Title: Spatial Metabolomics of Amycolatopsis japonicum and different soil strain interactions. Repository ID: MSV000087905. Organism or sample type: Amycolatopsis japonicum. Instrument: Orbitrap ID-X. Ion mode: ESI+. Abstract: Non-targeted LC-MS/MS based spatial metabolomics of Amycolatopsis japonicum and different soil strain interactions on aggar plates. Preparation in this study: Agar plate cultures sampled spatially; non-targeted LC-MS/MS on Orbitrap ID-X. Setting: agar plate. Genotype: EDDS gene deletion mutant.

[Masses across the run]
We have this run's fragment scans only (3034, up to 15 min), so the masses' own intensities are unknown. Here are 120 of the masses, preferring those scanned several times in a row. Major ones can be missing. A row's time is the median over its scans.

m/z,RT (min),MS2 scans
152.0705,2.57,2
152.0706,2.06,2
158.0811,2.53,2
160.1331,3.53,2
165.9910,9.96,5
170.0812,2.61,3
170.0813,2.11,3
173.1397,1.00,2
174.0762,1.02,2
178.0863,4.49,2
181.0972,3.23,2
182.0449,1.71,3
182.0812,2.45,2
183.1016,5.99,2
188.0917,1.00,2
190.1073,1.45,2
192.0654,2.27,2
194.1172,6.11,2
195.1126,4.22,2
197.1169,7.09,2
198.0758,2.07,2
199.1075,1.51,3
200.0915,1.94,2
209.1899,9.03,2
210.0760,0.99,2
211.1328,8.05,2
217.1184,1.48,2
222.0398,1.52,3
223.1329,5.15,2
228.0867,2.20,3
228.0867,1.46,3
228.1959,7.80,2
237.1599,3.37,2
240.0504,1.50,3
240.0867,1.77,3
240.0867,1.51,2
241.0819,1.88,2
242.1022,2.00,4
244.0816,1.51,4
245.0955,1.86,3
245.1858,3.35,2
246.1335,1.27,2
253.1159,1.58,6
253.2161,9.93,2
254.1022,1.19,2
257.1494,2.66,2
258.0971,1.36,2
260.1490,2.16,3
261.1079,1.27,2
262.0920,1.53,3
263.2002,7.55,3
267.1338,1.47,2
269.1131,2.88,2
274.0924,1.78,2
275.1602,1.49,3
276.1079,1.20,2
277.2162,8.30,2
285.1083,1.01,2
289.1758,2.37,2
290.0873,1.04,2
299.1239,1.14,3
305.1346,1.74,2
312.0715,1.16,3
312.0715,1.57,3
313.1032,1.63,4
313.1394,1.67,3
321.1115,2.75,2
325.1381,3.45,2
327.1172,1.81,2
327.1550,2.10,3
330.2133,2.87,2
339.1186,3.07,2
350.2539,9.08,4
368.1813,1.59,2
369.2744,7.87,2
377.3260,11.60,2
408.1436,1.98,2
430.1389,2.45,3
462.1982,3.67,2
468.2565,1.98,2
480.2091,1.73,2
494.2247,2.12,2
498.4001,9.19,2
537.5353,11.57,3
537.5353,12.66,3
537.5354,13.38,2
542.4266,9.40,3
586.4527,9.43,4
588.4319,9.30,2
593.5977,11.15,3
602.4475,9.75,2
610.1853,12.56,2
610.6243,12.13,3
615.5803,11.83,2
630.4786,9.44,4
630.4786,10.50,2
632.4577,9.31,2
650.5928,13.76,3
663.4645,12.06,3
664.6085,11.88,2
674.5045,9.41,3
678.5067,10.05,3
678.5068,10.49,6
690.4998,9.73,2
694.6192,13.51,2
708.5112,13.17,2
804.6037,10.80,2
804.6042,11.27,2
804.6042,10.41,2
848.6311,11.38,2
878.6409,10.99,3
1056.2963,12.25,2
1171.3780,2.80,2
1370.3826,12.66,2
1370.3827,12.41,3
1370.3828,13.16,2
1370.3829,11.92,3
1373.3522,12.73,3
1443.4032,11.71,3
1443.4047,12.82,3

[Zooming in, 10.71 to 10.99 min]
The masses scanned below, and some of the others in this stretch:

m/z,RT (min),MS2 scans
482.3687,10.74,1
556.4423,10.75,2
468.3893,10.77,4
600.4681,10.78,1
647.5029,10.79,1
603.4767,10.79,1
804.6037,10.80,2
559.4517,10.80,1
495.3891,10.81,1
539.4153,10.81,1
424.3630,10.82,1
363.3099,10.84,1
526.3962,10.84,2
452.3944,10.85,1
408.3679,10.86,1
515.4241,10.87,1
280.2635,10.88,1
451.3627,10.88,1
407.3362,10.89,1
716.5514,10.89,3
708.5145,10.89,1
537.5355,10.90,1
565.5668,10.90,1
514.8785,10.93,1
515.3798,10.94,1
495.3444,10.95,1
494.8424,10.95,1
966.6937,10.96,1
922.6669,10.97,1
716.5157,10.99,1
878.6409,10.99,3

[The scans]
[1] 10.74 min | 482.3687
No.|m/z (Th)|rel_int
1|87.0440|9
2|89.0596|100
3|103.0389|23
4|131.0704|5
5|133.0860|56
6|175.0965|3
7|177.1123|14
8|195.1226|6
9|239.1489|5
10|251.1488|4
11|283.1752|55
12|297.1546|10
C24H52NO8+; most likely C24H48O8 as [M+NH4]+. No structure assigned. (p = 0.96).
Fragment ions:
297.1546: C12H25O8+
283.1752: C12H27O7+
251.1488: C11H23O6+
239.1489: C10H23O6+
195.1226: C8H19O5+
177.1123: C8H17O4+
133.0860: C6H13O3+
131.0704: C6H11O3+
103.0389: C4H7O3+
89.0596: C4H9O2+
87.0440: C4H7O2+

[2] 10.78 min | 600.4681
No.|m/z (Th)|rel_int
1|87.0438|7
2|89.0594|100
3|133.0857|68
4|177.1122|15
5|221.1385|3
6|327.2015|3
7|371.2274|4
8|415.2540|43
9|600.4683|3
Likely Polidocanol, CCCCCCCCCCCCOCCOCCOCCOCCOCCOCCOCCOCCOCCO or a close isomer (C30H62O10, [M+NH4]+). (p = 0.86).
Fragment ions:
600.4683: precursor
415.2540: C18H39O10+
371.2274: C16H35O9+
177.1122: C8H17O4+
133.0857: C6H13O3+
89.0594: C4H9O2+
87.0438: C4H7O2+

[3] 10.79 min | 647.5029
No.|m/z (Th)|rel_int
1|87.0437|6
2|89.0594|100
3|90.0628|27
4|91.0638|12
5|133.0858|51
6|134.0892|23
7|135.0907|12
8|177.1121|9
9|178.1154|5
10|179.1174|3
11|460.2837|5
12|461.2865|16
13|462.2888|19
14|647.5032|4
Low-mass fragments fit 133.0858 C6H13O3+, 89.0594 C4H9O2+, 87.0437 C4H7O2+. Often a marker: 133.0858 (polyethylene glycol unit), 89.0594 (polyethylene glycol unit); isomers are possible. No confident formula. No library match.

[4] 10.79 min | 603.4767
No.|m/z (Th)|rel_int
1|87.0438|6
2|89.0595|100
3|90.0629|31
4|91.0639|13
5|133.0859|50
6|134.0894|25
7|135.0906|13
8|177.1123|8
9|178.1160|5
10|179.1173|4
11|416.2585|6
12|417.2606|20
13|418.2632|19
Low-mass fragments fit 133.0859 C6H13O3+, 89.0595 C4H9O2+, 87.0438 C4H7O2+. Often a marker: 133.0859 (polyethylene glycol unit), 89.0595 (polyethylene glycol unit); isomers are possible. No confident formula. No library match.

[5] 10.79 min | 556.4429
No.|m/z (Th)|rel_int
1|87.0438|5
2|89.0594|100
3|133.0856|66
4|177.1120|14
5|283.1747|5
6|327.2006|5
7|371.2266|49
Likely Octaethylene glycol monododecyl ether, CCCCCCCCCCCCOCCOCCOCCOCCOCCOCCOCCOCCO or a close isomer (C28H58O9, [M+NH4]+). (p = 0.75). Class: Organooxygen compounds.
Fragment ions:
371.2266: C16H35O9+
327.2006: C14H31O8+
283.1747: C12H27O7+
177.1120: C8H17O4+
133.0856: C6H13O3+
89.0594: C4H9O2+
87.0438: C4H7O2+

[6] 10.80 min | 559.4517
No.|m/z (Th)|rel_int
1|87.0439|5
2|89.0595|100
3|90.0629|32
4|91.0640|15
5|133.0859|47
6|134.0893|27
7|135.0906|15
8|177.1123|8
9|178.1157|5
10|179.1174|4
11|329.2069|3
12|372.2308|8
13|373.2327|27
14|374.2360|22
Best ion formula, uncertain: C27H63N2O9+. This ion alone may not settle the call. (p = 0.57).
Fragment ions:
177.1123: C8H17O4+
133.0859: C6H13O3+
89.0595: C4H9O2+
87.0439: C4H7O2+

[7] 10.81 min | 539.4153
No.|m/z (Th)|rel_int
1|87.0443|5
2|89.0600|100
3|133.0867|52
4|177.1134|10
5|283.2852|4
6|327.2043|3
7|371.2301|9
Ion formula C28H59O9+; adduct and structure open. This ion alone may not settle the call. (p = 0.97).
Fragment ions:
89.0600: C4H9O2+
87.0443: C4H7O2+

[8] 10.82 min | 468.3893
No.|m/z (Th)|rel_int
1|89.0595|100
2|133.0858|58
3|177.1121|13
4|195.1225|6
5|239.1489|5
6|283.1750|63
C24H54NO7+; most likely C24H50O7 as [M+NH4]+. No structure assigned. (p = 0.84).
Possible structures for C24H50O7 [M+NH4]+ (probability):
Hexaethylene glycol monododecyl ether, CCCCCCCCCCCCOCCOCCOCCOCCOCCOCCO: 0.38
CCCCCCCCCCC(C)OCCOCCOCCOCCOCCOCCO (in silico): 0.05
something else: 0.57
Fragment ions:
283.1750: C12H27O7+
239.1489: C10H23O6+
195.1225: C8H19O5+

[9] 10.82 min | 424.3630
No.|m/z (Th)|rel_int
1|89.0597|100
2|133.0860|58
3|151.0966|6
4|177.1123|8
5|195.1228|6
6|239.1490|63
Likely Laureth-5, CCCCCCCCCCCCOCCOCCOCCOCCOCCO or a close isomer (C22H46O6, [M+NH4]+). (p = 0.78).
Possible structures for C22H46O6 [M+NH4]+ (probability):
Laureth-5, CCCCCCCCCCCCOCCOCCOCCOCCOCCO: 0.49
CCCCCCCCCCC(C)OCCOCCOCCOCCOCCO: 0.17
CCCCCCCCCC(CC)OCCOCCOCCOCCOCCO: 0.09
CCCCCCCC(CCCC)OCCOCCOCCOCCOCCO: 0.04
something else: 0.21
Fragment ions:
239.1490: C10H23O6+
195.1228: C8H19O5+
151.0966: C6H15O4+

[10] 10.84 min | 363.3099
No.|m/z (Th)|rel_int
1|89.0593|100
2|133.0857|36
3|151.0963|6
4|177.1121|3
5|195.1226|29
Tentatively 3,6,9,12-Tetraoxatetracosan-1-ol, CCCCCCCCCCCCOCCOCCOCCOCCO or a related isomer (C20H42O5, [M+H]+). (p = 0.50). Class: Organooxygen compounds.
Fragment ions:
195.1226: C8H19O5+
151.0963: C6H15O4+

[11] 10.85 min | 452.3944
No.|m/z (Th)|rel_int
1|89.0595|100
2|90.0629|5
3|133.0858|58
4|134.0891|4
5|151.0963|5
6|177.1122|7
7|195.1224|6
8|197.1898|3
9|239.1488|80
Likely CCCCCCCCCCCCCCOCCOCCOCCOCCOCCO or a close isomer (C24H50O6, [M+NH4]+). (p = 0.75).
Fragment ions:
239.1488: C10H23O6+
195.1224: C8H19O5+
151.0963: C6H15O4+

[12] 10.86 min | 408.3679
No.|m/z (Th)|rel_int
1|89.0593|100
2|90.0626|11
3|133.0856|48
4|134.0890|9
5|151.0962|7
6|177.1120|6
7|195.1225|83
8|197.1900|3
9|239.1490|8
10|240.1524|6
Tentatively 2-[2-[2-(2-tetradecoxyethoxy)ethoxy]ethoxy]ethanol, CCCCCCCCCCCCCCOCCOCCOCCOCCO or a related isomer (C22H46O5, [M+NH4]+). (p = 0.63).
Fragment ions:
195.1225: C8H19O5+
151.0962: C6H15O4+

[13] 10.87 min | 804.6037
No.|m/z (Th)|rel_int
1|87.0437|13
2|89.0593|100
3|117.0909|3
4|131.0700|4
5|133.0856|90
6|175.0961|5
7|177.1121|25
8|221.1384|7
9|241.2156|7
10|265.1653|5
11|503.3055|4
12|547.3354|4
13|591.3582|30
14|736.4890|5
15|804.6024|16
Best ion formula, uncertain: C40H86NO14+. (p = 0.50).
Possible structures for C40H82O14 [M+NH4]+ (probability):
CCCCCCCCCCCCCCOCCOCCOCCOCCOCCOCCOCCOCCOCCOCCOCCOCCOCCO: 0.42
something else: 0.58
Fragment ions:
804.6024: precursor
591.3582: C26H55O14+
241.2156: C15H29O2+
221.1384: C10H21O5+
177.1121: C8H17O4+
175.0961: C8H15O4+
133.0856: C6H13O3+
89.0593: C4H9O2+
87.0437: C4H7O2+

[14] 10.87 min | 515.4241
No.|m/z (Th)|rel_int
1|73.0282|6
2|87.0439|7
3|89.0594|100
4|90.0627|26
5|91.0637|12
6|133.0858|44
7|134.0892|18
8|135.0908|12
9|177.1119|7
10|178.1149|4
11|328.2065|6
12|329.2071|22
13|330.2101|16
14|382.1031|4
Low-mass fragments fit 135.0908 C8H11N2+, 133.0858 C6H13O3+, 89.0594 C4H9O2+, 87.0439 C4H7O2+, 73.0282 C3H5O2+. Often a marker: 133.0858 (polyethylene glycol unit), 89.0594 (polyethylene glycol unit); isomers are possible. No confident formula. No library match.

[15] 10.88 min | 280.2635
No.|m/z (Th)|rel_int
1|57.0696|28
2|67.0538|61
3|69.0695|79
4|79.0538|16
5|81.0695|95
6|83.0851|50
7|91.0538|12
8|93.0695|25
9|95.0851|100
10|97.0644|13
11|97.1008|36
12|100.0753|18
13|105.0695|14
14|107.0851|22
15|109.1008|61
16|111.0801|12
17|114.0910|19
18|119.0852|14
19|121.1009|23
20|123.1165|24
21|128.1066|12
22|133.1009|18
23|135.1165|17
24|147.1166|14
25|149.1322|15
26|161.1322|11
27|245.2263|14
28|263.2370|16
Ion formula C18H34NO+; adduct and structure open. (p = 1.00).
Fragment ions:
263.2370: C18H31O+ (loss of NH3)
245.2263: C18H29+ (loss of H2O + NH3)
149.1322: C11H17+
147.1166: C11H15+
135.1165: C10H15+
133.1009: C10H13+
128.1066: C7H14NO+
123.1165: C9H15+
121.1009: C9H13+
119.0852: C9H11+
114.0910: C6H12NO+
111.0801: C7H11O+
109.1008: C8H13+
107.0851: C8H11+
105.0695: C8H9+
100.0753: C5H10NO+
97.1008: C7H13+
97.0644: C6H9O+
95.0851: C7H11+
93.0695: C7H9+
91.0538: C7H7+
83.0851: C6H11+
81.0695: C6H9+
79.0538: C6H7+
69.0695: C5H9+
67.0538: C5H7+
57.0696: C4H9+

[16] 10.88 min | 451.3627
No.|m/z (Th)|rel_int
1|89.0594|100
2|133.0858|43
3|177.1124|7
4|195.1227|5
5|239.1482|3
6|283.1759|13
Tentatively Hexaethylene glycol monododecyl ether, CCCCCCCCCCCCOCCOCCOCCOCCOCCOCCO or a related isomer (C24H50O7, [M+H]+). (p = 0.55).
Fragment ions:
195.1227: C8H19O5+

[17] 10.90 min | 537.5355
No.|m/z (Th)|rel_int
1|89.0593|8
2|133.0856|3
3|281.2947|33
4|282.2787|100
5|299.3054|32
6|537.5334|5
Tentatively N-[2-(hexadecanoylamino)ethyl]hexadecanamide, CCCCCCCCCCCCCCCC(=O)NCCNC(=O)CCCCCCCCCCCCCCC or a related isomer (C34H68N2O2, [M+H]+). (p = 0.69). Class: Fatty Acyls.
Fragment ions:
537.5334: precursor
299.3054: C18H39N2O+
282.2787: C18H36NO+
281.2947: C18H37N2+

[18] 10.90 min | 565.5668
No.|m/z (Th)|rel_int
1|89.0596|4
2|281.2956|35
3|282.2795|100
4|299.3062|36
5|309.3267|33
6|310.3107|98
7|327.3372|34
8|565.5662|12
Tentatively N-[2-(hexadecanoylamino)ethyl]octadecanamide, CCCCCCCCCCCCCCCCCC(=O)NCCNC(=O)CCCCCCCCCCCCCCC or a related isomer (C36H72N2O2, [M+H]+). (p = 0.52).
Possible structures for C36H72N2O2 [M+H]+ (probability):
N-[2-(hexadecanoylamino)ethyl]octadecanamide, CCCCCCCCCCCCCCCCCC(=O)NCCNC(=O)CCCCCCCCCCCCCCC: 0.43
something else: 0.57
Fragment ions:
565.5662: precursor
327.3372: C20H43N2O+
310.3107: C20H40NO+
309.3267: C20H41N2+
282.2795: C18H36NO+
281.2956: C18H37N2+

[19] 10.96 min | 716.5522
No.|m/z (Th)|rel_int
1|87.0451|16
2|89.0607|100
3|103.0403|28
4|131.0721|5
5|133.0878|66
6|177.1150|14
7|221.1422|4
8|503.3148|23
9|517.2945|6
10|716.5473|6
Best ion formula, uncertain: C36H78NO12+. A better scan would help confirm this.

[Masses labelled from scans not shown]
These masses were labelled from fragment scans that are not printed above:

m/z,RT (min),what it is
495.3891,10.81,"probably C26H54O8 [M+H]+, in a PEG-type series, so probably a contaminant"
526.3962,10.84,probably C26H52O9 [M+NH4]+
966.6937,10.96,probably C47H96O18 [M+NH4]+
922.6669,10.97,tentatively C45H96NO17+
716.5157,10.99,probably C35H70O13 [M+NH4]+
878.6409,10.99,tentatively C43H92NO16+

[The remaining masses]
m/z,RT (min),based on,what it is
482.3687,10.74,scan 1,probably C24H48O8 [M+NH4]+
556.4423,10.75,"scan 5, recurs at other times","likely Octaethylene glycol monododecyl ether or an isomer, C28H58O9 [M+NH4]+, usually a lab contaminant (perhaps background, or a peak's tail)"
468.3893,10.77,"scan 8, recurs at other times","probably C24H50O7 [M+NH4]+ (perhaps background, or a peak's tail)"
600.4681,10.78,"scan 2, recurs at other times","likely Polidocanol or an isomer, C30H62O10 [M+NH4]+, usually a lab contaminant (perhaps background, or a peak's tail)"
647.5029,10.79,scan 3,unknown
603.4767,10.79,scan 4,unknown
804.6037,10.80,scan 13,tentatively C40H86NO14+
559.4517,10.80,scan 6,tentatively C27H63N2O9+
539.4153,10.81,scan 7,"probably C28H59O9+, in a PEG-type series, so probably a contaminant"
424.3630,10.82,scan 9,"likely Laureth-5 or an isomer, C22H46O6 [M+NH4]+, usually a lab contaminant"
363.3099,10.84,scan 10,"tentatively 3,6,9,12-Tetraoxatetracosan-1-ol or an isomer, C20H42O5 [M+H]+, usually a lab contaminant"
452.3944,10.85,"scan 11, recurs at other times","likely CCCCCCCCCCCCCCOCCOCCOCCOCCOCCO or an isomer, C24H50O6 [M+NH4]+, usually a lab contaminant (perhaps background, or a peak's tail)"
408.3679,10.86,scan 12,"tentatively 2-[2-[2-(2-tetradecoxyethoxy)ethoxy]ethoxy]ethanol or an isomer, C22H46O5 [M+NH4]+, usually a lab contaminant"
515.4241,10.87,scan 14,unknown
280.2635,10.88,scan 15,C18H34NO+
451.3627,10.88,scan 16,"tentatively Hexaethylene glycol monododecyl ether or an isomer, C24H50O7 [M+H]+, usually a lab contaminant"
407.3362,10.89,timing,"probably [M+H]+ of the molecule that gives 424.3630 (likely Laureth-5 or an isomer), usually a lab contaminant"
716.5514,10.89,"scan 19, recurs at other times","tentatively C36H78NO12+ (perhaps background, or a peak's tail)"
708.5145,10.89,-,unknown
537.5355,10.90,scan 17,"tentatively N-[2-(hexadecanoylamino)ethyl]hexadecanamide or an isomer, C34H68N2O2 [M+H]+, usually a lab contaminant"
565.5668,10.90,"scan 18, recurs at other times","tentatively N-[2-(hexadecanoylamino)ethyl]octadecanamide or an isomer, C36H72N2O2 [M+H]+, usually a lab contaminant (perhaps background, or a peak's tail)"
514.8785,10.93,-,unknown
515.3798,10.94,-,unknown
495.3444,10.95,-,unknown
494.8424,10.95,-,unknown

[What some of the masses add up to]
- At 10.82 min, 2 masses probably come from one molecule, likely Laureth-5 or an isomer (C22H46O6), usually a lab contaminant: 424.3630 [M+NH4]+ and 407.3362 [M+H]+.